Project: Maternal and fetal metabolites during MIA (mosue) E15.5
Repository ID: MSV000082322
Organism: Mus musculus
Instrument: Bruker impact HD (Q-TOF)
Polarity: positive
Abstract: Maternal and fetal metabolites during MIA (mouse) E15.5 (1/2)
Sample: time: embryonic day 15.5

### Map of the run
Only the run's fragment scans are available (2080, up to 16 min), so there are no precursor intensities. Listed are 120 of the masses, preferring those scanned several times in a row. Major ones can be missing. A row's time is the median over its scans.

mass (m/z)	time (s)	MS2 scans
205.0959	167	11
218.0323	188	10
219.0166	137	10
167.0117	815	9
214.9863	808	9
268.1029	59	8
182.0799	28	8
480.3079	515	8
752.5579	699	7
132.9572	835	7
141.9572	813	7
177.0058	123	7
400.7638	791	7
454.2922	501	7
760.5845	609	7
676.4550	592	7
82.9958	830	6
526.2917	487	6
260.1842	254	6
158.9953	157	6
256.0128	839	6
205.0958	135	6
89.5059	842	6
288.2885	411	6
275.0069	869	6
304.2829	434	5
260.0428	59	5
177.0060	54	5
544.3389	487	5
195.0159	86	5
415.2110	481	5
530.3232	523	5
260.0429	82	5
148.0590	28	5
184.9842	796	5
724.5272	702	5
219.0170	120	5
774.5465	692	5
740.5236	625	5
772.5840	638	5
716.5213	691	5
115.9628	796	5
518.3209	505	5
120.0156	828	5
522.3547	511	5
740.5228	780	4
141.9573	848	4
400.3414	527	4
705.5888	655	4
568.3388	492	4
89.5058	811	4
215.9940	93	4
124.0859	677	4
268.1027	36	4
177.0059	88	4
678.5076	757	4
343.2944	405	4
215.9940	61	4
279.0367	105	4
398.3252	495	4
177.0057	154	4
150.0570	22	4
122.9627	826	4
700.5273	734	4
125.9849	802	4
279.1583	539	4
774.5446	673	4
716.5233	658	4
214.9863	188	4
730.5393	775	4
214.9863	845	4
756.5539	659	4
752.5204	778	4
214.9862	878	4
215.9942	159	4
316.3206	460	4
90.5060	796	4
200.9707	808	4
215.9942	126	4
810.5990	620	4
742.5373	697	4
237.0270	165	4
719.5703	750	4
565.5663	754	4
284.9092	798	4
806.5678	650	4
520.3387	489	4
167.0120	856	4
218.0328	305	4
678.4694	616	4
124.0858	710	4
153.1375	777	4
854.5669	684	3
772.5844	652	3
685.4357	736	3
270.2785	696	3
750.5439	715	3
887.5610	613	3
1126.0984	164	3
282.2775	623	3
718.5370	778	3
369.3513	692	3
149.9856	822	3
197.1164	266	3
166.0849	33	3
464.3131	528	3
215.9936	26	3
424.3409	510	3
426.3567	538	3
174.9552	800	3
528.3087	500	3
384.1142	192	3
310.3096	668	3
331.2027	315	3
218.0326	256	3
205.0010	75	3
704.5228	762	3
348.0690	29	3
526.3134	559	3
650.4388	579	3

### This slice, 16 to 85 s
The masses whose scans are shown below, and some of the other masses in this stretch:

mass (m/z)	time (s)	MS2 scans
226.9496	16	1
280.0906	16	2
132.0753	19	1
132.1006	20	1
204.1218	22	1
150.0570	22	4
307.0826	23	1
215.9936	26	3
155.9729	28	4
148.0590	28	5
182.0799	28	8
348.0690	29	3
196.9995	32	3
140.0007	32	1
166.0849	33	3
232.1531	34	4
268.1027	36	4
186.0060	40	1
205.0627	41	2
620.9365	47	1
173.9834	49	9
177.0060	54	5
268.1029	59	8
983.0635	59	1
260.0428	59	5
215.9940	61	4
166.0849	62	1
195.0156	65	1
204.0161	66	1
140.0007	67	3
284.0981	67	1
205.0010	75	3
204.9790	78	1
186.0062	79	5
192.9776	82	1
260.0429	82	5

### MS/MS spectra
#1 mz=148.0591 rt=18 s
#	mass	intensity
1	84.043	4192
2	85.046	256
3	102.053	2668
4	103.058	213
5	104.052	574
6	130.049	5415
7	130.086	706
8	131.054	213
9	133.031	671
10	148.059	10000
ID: C5H9NO4, seen as [M+H]+. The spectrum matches glutamic acid, C(=O)(O)C(N)CCC(=O)O (MSI level 2). No standard was run, so an isomer is possible.
Annotated peaks: m/z 148.059 C5H10NO4+ precursor; m/z 130.049 C5H8NO3+ (loss of H2O); m/z 84.043 C4H6NO+ (loss of CH2O2 + H2O)

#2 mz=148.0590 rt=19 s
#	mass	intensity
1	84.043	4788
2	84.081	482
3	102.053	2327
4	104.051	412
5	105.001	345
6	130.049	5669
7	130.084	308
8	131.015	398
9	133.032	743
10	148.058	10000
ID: Precursor loses H2O to 130.049, CH2O2 to 102.053, CH2O2 + H2O to 84.043.

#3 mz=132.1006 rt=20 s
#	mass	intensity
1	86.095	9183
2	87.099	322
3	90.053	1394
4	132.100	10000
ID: Likely formula C6H13NO2 ([M+H]+, ion C6H14NO2+). (p = 0.99).
Annotated peaks: m/z 132.100 C6H14NO2+ precursor; m/z 86.095 C5H12N+ (loss of CH2O2)
Chance of each structure for C6H13NO2 [M+H]+: 2-(propylamino)propanoic acid, CCCNC(C)C(=O)O 0.07; Leucine, CC(C)CC(N)C(=O)O 0.07; not listed 0.86

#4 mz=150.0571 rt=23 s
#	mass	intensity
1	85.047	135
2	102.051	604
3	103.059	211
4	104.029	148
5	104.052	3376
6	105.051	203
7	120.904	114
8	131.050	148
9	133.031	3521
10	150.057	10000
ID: C5H11NO2S, seen as [M+H]+; assigned to Methionine, CSCCC(N)C(=O)O. (p = 0.91). Likely class: Carboxylic acids and derivatives.
Annotated peaks: m/z 150.057 C5H12NO2S+ precursor; m/z 133.031 C5H9O2S+ (loss of NH3); m/z 104.052 C4H10NS+ (loss of CH2O2)
Chance of each structure for C5H11NO2S [M+H]+: Methionine, CSCCC(N)C(=O)O 0.91; not listed 0.09

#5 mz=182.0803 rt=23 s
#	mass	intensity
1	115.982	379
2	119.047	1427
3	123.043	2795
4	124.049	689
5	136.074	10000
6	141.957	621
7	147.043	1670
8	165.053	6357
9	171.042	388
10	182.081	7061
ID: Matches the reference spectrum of Tyrosine. Formula C9H11NO3, ion [M+H]+, structure NC(Cc1ccc(O)cc1)C(=O)O. A positional isomer or stereoisomer could give the same spectrum.
Annotated peaks: m/z 182.081 C9H12NO3+ precursor; m/z 165.053 C9H9O3+ (loss of NH3); m/z 147.043 C9H7O2+ (loss of H2O + NH3); m/z 123.043 C7H7O2+ (loss of C2H5NO)

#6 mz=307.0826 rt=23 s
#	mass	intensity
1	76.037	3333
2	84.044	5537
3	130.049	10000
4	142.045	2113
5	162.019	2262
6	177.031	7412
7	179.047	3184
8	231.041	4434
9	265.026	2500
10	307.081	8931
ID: No annotation.

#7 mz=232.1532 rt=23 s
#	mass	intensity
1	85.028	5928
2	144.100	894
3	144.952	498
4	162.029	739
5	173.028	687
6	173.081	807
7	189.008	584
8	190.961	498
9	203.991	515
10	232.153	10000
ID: Lipid: CAR 4:0 (C11H21NO4, [M+H]+).
Annotated peaks: m/z 232.153 C11H22NO4+ precursor; m/z 144.100 C7H14NO2+ (loss of C4H8O2); m/z 85.028 C4H5O2+

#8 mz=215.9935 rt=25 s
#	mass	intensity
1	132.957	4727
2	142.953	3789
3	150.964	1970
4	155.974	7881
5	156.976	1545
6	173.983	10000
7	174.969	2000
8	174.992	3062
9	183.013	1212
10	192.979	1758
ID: Reads as inorganic or metal-containing ion. (p = 0.65)

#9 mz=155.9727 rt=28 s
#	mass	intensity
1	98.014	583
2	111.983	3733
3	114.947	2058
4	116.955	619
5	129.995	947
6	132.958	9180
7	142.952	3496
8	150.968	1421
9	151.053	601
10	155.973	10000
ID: Reads as inorganic or metal-containing ion. (p = 0.80)

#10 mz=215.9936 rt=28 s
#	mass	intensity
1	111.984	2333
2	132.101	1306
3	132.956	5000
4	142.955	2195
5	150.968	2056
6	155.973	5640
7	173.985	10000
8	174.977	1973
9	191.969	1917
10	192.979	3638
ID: Reads as inorganic or metal-containing ion. (p = 0.80)

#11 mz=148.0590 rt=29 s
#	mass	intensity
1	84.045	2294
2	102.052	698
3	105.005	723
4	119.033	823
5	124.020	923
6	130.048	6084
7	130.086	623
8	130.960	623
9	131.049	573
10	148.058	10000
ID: Precursor loses H2O to 130.048, CH2O2 to 102.052.

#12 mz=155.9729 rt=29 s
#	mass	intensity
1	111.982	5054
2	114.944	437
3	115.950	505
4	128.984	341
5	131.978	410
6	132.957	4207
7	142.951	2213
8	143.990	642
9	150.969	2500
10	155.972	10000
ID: Reads as inorganic or metal-containing ion. (p = 0.80)

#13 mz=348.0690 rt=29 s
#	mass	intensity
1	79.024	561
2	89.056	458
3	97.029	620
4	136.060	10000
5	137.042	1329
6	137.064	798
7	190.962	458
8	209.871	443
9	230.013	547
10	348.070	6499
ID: [M+H]+ of C10H14N5O7P; a weak lead is adenosine 5'-monophosphate, Nc1ncnc2c1ncn2C1OC(COP(=O)(O)O)C(O)C1O or something close to it. (p = 0.57).
Chance of each structure for C10H14N5O7P [M+H]+: adenosine 5'-monophosphate, Nc1ncnc2c1ncn2C1OC(COP(=O)(O)O)C(O)C1O 0.33; 2'-Adenylic acid, Nc1ncnc2c1ncn2C1OC(CO)C(O)C1OP(=O)(O)O 0.13; 3'-AMP, Nc1ncnc2c1ncn2C1OC(CO)C(OP(=O)(O)O)C1O 0.05; N=c1ncn(C2OC(COP(=O)(O)O)C(O)C2O)c2nc[nH]c12 0.04; not listed 0.45

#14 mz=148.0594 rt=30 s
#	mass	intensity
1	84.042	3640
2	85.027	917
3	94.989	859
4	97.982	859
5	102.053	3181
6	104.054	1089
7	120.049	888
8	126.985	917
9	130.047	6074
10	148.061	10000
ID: Composition C5H10NO4+; not identified further. This scan alone may not settle the call.

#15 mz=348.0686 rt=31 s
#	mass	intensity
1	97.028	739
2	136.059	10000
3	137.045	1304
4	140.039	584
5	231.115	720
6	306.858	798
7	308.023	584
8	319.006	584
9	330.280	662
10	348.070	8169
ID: [M+H]+ of C10H14N5O7P; a weak lead is adenosine 5'-monophosphate, Nc1ncnc2c1ncn2C1OC(COP(=O)(O)O)C(O)C1O or something close to it. (p = 0.57).
Annotated peaks: m/z 348.070 C10H15N5O7P+ precursor; m/z 137.045 C5H5N4O+; m/z 136.059 C4H10NO4+; m/z 97.028 C5H5O2+
Chance of each structure for C10H14N5O7P [M+H]+: adenosine 5'-monophosphate, Nc1ncnc2c1ncn2C1OC(COP(=O)(O)O)C(O)C1O 0.33; 2'-Adenylic acid, Nc1ncnc2c1ncn2C1OC(CO)C(O)C1OP(=O)(O)O 0.18; 3'-AMP, Nc1ncnc2c1ncn2C1OC(CO)C(OP(=O)(O)O)C1O 0.06; N=c1ncn(C2OC(COP(=O)(O)O)C(O)C2O)c2nc[nH]c12 0.05; Alpha-adenosine monophosphate, Nc1ncnc2ncn(C3OC(COP(=O)(O)O)C(O)C3O)c12 0.05; not listed 0.33

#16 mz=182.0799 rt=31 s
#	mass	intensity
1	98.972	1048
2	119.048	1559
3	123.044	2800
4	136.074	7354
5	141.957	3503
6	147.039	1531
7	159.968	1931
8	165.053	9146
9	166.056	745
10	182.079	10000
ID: Precursor loses NH3 to 165.053, CH2O2 to 136.074.

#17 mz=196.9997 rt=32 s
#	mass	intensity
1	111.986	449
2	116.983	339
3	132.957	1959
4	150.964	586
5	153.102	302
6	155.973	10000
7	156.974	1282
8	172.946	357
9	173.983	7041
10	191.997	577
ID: Reads as inorganic or metal-containing ion. (p = 0.80)

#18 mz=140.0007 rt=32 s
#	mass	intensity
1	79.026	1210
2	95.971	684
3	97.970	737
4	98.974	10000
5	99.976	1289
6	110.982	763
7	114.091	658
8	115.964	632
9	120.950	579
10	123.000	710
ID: Best ion formula, uncertain: C2H6NO4S+. The call may need more than this one scan. (p = 0.81).
Annotated peaks: m/z 98.974 H3O4S+ (loss of C2H3N)

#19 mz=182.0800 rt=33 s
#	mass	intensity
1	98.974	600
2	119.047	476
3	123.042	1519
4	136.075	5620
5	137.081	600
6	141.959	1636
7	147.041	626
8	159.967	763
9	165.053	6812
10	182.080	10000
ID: C9H11NO3, seen as [M+H]+; assigned to Tyrosine, NC(Cc1ccc(O)cc1)C(=O)O. This scan alone may not settle the call. (p = 0.91).
Annotated peaks: m/z 182.080 C9H12NO3+ precursor; m/z 165.053 C9H9O3+ (loss of NH3); m/z 136.075 C8H10NO+ tyrosine immonium
Chance of each structure for C9H11NO3 [M+H]+: Tyrosine, NC(Cc1ccc(O)cc1)C(=O)O 0.91; not listed 0.09

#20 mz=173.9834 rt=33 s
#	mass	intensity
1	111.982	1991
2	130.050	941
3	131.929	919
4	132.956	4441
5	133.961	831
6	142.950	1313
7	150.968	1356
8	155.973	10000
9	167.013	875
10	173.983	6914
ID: Reads as inorganic or metal-containing ion. (p = 0.80)

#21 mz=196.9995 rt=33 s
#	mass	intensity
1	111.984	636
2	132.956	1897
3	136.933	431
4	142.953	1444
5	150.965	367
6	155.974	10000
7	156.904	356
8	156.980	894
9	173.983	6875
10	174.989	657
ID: Reads as inorganic or metal-containing ion. (p = 0.80)

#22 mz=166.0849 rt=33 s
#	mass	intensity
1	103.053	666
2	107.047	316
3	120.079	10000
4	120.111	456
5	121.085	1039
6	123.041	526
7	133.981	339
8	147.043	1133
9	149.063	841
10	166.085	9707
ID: Best ion formula, uncertain: C9H12NO2+. This scan alone may not settle the call.

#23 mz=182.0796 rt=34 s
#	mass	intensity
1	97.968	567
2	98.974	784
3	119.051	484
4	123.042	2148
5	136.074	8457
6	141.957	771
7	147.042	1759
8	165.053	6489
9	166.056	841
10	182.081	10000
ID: C9H11NO3, seen as [M+H]+; assigned to Tyrosine, NC(Cc1ccc(O)cc1)C(=O)O. This scan alone may not settle the call. (p = 0.91).
Annotated peaks: m/z 182.081 C9H12NO3+ precursor; m/z 165.053 C9H9O3+ (loss of NH3); m/z 136.074 C8H10NO+ tyrosine immonium
Chance of each structure for C9H11NO3 [M+H]+: Tyrosine, NC(Cc1ccc(O)cc1)C(=O)O 0.91; not listed 0.09

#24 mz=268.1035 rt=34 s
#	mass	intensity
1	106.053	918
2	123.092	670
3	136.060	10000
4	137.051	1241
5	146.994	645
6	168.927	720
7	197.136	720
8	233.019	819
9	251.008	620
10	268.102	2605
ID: Likely formula C10H13N5O4 ([M+H]+, ion C10H14N5O4+). This scan alone may not settle the call. (p = 0.80).
Annotated peaks: m/z 268.102 C10H14N5O4+ precursor; m/z 123.092 C7H11N2+

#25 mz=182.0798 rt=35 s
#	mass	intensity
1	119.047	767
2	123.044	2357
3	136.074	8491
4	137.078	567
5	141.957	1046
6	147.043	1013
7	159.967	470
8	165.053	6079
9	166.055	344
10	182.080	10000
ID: C9H11NO3, seen as [M+H]+. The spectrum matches Tyrosine, NC(Cc1ccc(O)cc1)C(=O)O (MSI level 2).
Annotated peaks: m/z 182.080 C9H12NO3+ precursor; m/z 165.053 C9H9O3+ (loss of NH3); m/z 147.043 C9H7O2+ (loss of H2O + NH3); m/z 136.074 C8H10NO+ (loss of CH2O2)

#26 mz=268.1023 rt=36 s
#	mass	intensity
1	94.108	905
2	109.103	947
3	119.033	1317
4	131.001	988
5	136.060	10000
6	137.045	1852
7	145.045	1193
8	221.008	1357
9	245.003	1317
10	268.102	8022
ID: Likely formula C10H13N5O4 ([M+H]+, ion C10H14N5O4+). This scan alone may not settle the call. (p = 0.77).
Annotated peaks: m/z 268.102 C10H14N5O4+ precursor; m/z 137.045 C5H5N4O+; m/z 119.033 C4H7O4+

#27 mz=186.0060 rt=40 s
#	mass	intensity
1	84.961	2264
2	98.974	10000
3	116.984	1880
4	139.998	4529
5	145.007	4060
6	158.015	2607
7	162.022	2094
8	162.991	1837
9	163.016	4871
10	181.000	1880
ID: Likely calcium adduct ion: CaC6H7N2ONa+. This scan alone may not settle the call. (p = 0.82)

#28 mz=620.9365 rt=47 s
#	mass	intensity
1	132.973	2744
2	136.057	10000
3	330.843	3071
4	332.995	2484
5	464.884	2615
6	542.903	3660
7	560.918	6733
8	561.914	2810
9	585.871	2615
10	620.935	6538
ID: Reads as inorganic or metal-containing ion. (p = 0.65)

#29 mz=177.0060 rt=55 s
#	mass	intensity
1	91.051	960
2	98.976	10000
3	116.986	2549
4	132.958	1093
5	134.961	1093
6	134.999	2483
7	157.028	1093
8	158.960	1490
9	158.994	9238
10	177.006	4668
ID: Reads as inorganic or metal-containing ion. (p = 0.80)

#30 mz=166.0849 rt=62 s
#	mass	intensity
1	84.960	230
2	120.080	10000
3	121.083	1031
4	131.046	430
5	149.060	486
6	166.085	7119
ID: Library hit: Phenylalanine; C9H11NO2; [M+H]+; NC(Cc1ccccc1)C(=O)O. A positional isomer or stereoisomer could give the same spectrum.
Annotated peaks: m/z 166.085 C9H12NO2+ precursor; m/z 120.080 C8H10N+ (loss of CH2O2)

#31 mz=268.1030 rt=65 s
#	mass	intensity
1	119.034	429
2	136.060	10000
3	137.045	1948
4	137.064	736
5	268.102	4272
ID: C10H13N5O4, seen as [M+H]+; assigned to Adenosine, Nc1ncnc2c1ncn2C1OC(CO)C(O)C1O. (p = 0.92). Likely class: Purine nucleosides.
Annotated peaks: m/z 268.102 C10H14N5O4+ precursor; m/z 137.045 C5H5N4O+; m/z 136.060 C5H6N5+ protonated adenine
Chance of each structure for C10H13N5O4 [M+H]+: Adenosine, Nc1ncnc2c1ncn2C1OC(CO)C(O)C1O 0.92; not listed 0.08

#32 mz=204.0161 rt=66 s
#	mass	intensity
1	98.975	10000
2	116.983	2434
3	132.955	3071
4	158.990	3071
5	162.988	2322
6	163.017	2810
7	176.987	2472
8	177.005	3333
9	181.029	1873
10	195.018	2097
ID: Precursor loses HCN to 177.005. Candidate ion formulas, none certain: C6H7ClN3O3+, score 0.37.

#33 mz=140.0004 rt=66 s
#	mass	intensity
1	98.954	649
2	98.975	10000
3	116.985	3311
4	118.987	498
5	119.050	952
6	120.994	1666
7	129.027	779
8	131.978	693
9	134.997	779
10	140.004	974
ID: Reads as inorganic or metal-containing ion. (p = 0.80)

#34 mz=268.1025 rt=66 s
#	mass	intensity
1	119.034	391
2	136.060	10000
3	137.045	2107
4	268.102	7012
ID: Likely Adenosine, Nc1ncnc2c1ncn2C1OC(CO)C(O)C1O (C10H13N5O4, [M+H]+). (p = 0.84). Likely class: Purine nucleosides.
Annotated peaks: m/z 268.102 C10H14N5O4+ precursor; m/z 137.045 C5H5N4O+; m/z 136.060 C5H6N5+ protonated adenine
Chance of each structure for C10H13N5O4 [M+H]+: Adenosine, Nc1ncnc2c1ncn2C1OC(CO)C(O)C1O 0.84; not listed 0.16

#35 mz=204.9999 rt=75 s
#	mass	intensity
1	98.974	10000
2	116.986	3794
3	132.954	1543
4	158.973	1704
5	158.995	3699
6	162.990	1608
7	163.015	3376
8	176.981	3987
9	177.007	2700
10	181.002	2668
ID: Best ion formula, uncertain: C6H6ClN2O4+. This scan alone may not settle the call.

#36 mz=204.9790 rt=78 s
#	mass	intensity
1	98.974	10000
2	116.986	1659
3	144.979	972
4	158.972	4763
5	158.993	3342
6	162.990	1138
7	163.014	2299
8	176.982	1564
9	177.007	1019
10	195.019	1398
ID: Reads as inorganic or metal-containing ion. (p = 0.80)

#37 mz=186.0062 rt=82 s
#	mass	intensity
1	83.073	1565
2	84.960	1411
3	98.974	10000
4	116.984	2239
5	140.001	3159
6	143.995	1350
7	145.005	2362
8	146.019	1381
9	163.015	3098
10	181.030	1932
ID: Likely calcium adduct ion: CaC6H7N2ONa+. This scan alone may not settle the call. (p = 0.89)

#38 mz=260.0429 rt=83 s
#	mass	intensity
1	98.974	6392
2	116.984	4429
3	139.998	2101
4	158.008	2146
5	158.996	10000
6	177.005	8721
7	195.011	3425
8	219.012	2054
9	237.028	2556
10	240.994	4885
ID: Likely calcium adduct ion: CaC8H14NO6+. (p = 0.95)

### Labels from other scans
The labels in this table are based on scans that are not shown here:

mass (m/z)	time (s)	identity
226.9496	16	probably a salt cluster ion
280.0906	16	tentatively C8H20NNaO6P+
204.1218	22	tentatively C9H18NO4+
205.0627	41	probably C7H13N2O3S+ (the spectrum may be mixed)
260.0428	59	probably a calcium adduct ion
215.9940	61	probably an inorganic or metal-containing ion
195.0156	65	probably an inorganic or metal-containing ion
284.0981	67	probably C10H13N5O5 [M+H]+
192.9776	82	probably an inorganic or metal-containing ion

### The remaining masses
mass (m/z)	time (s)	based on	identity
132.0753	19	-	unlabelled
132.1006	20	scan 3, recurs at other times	probably C6H13NO2 [M+H]+ (perhaps background, or a peak's tail)
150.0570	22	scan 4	Methionine, C5H11NO2S [M+H]+
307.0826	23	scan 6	unlabelled
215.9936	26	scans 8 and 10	probably an inorganic or metal-containing ion
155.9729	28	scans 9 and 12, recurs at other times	probably an inorganic or metal-containing ion (perhaps background, or a peak's tail)
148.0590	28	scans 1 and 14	putatively glutamic acid, C5H9NO4 [M+H]+
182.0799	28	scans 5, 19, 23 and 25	putatively Tyrosine, C9H11NO3 [M+H]+
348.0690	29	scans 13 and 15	tentatively adenosine 5'-monophosphate or an isomer, C10H14N5O7P [M+H]+
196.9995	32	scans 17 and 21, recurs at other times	probably an inorganic or metal-containing ion (perhaps background, or a peak's tail)
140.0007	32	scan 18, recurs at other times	tentatively C2H6NO4S+ (perhaps background, or a peak's tail)
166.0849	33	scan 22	tentatively C9H12NO2+
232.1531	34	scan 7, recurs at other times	CAR 4:0, C11H21NO4 [M+H]+ (perhaps background, or a peak's tail)
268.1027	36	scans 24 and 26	probably C10H13N5O4 [M+H]+
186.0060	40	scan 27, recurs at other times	probably a calcium adduct ion (perhaps background, or a peak's tail)
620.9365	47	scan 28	probably an inorganic or metal-containing ion
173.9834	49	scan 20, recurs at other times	probably an inorganic or metal-containing ion (perhaps background, or a peak's tail)
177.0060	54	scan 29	probably an inorganic or metal-containing ion
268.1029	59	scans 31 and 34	Adenosine, C10H13N5O4 [M+H]+
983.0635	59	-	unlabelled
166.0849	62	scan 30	putatively Phenylalanine, C9H11NO2 [M+H]+
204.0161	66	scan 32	unlabelled
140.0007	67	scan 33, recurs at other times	probably an inorganic or metal-containing ion (perhaps background, or a peak's tail)
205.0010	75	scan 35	tentatively C6H6ClN2O4+
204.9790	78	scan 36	probably an inorganic or metal-containing ion
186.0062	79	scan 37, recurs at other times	probably a calcium adduct ion (perhaps background, or a peak's tail)
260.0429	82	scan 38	probably a calcium adduct ion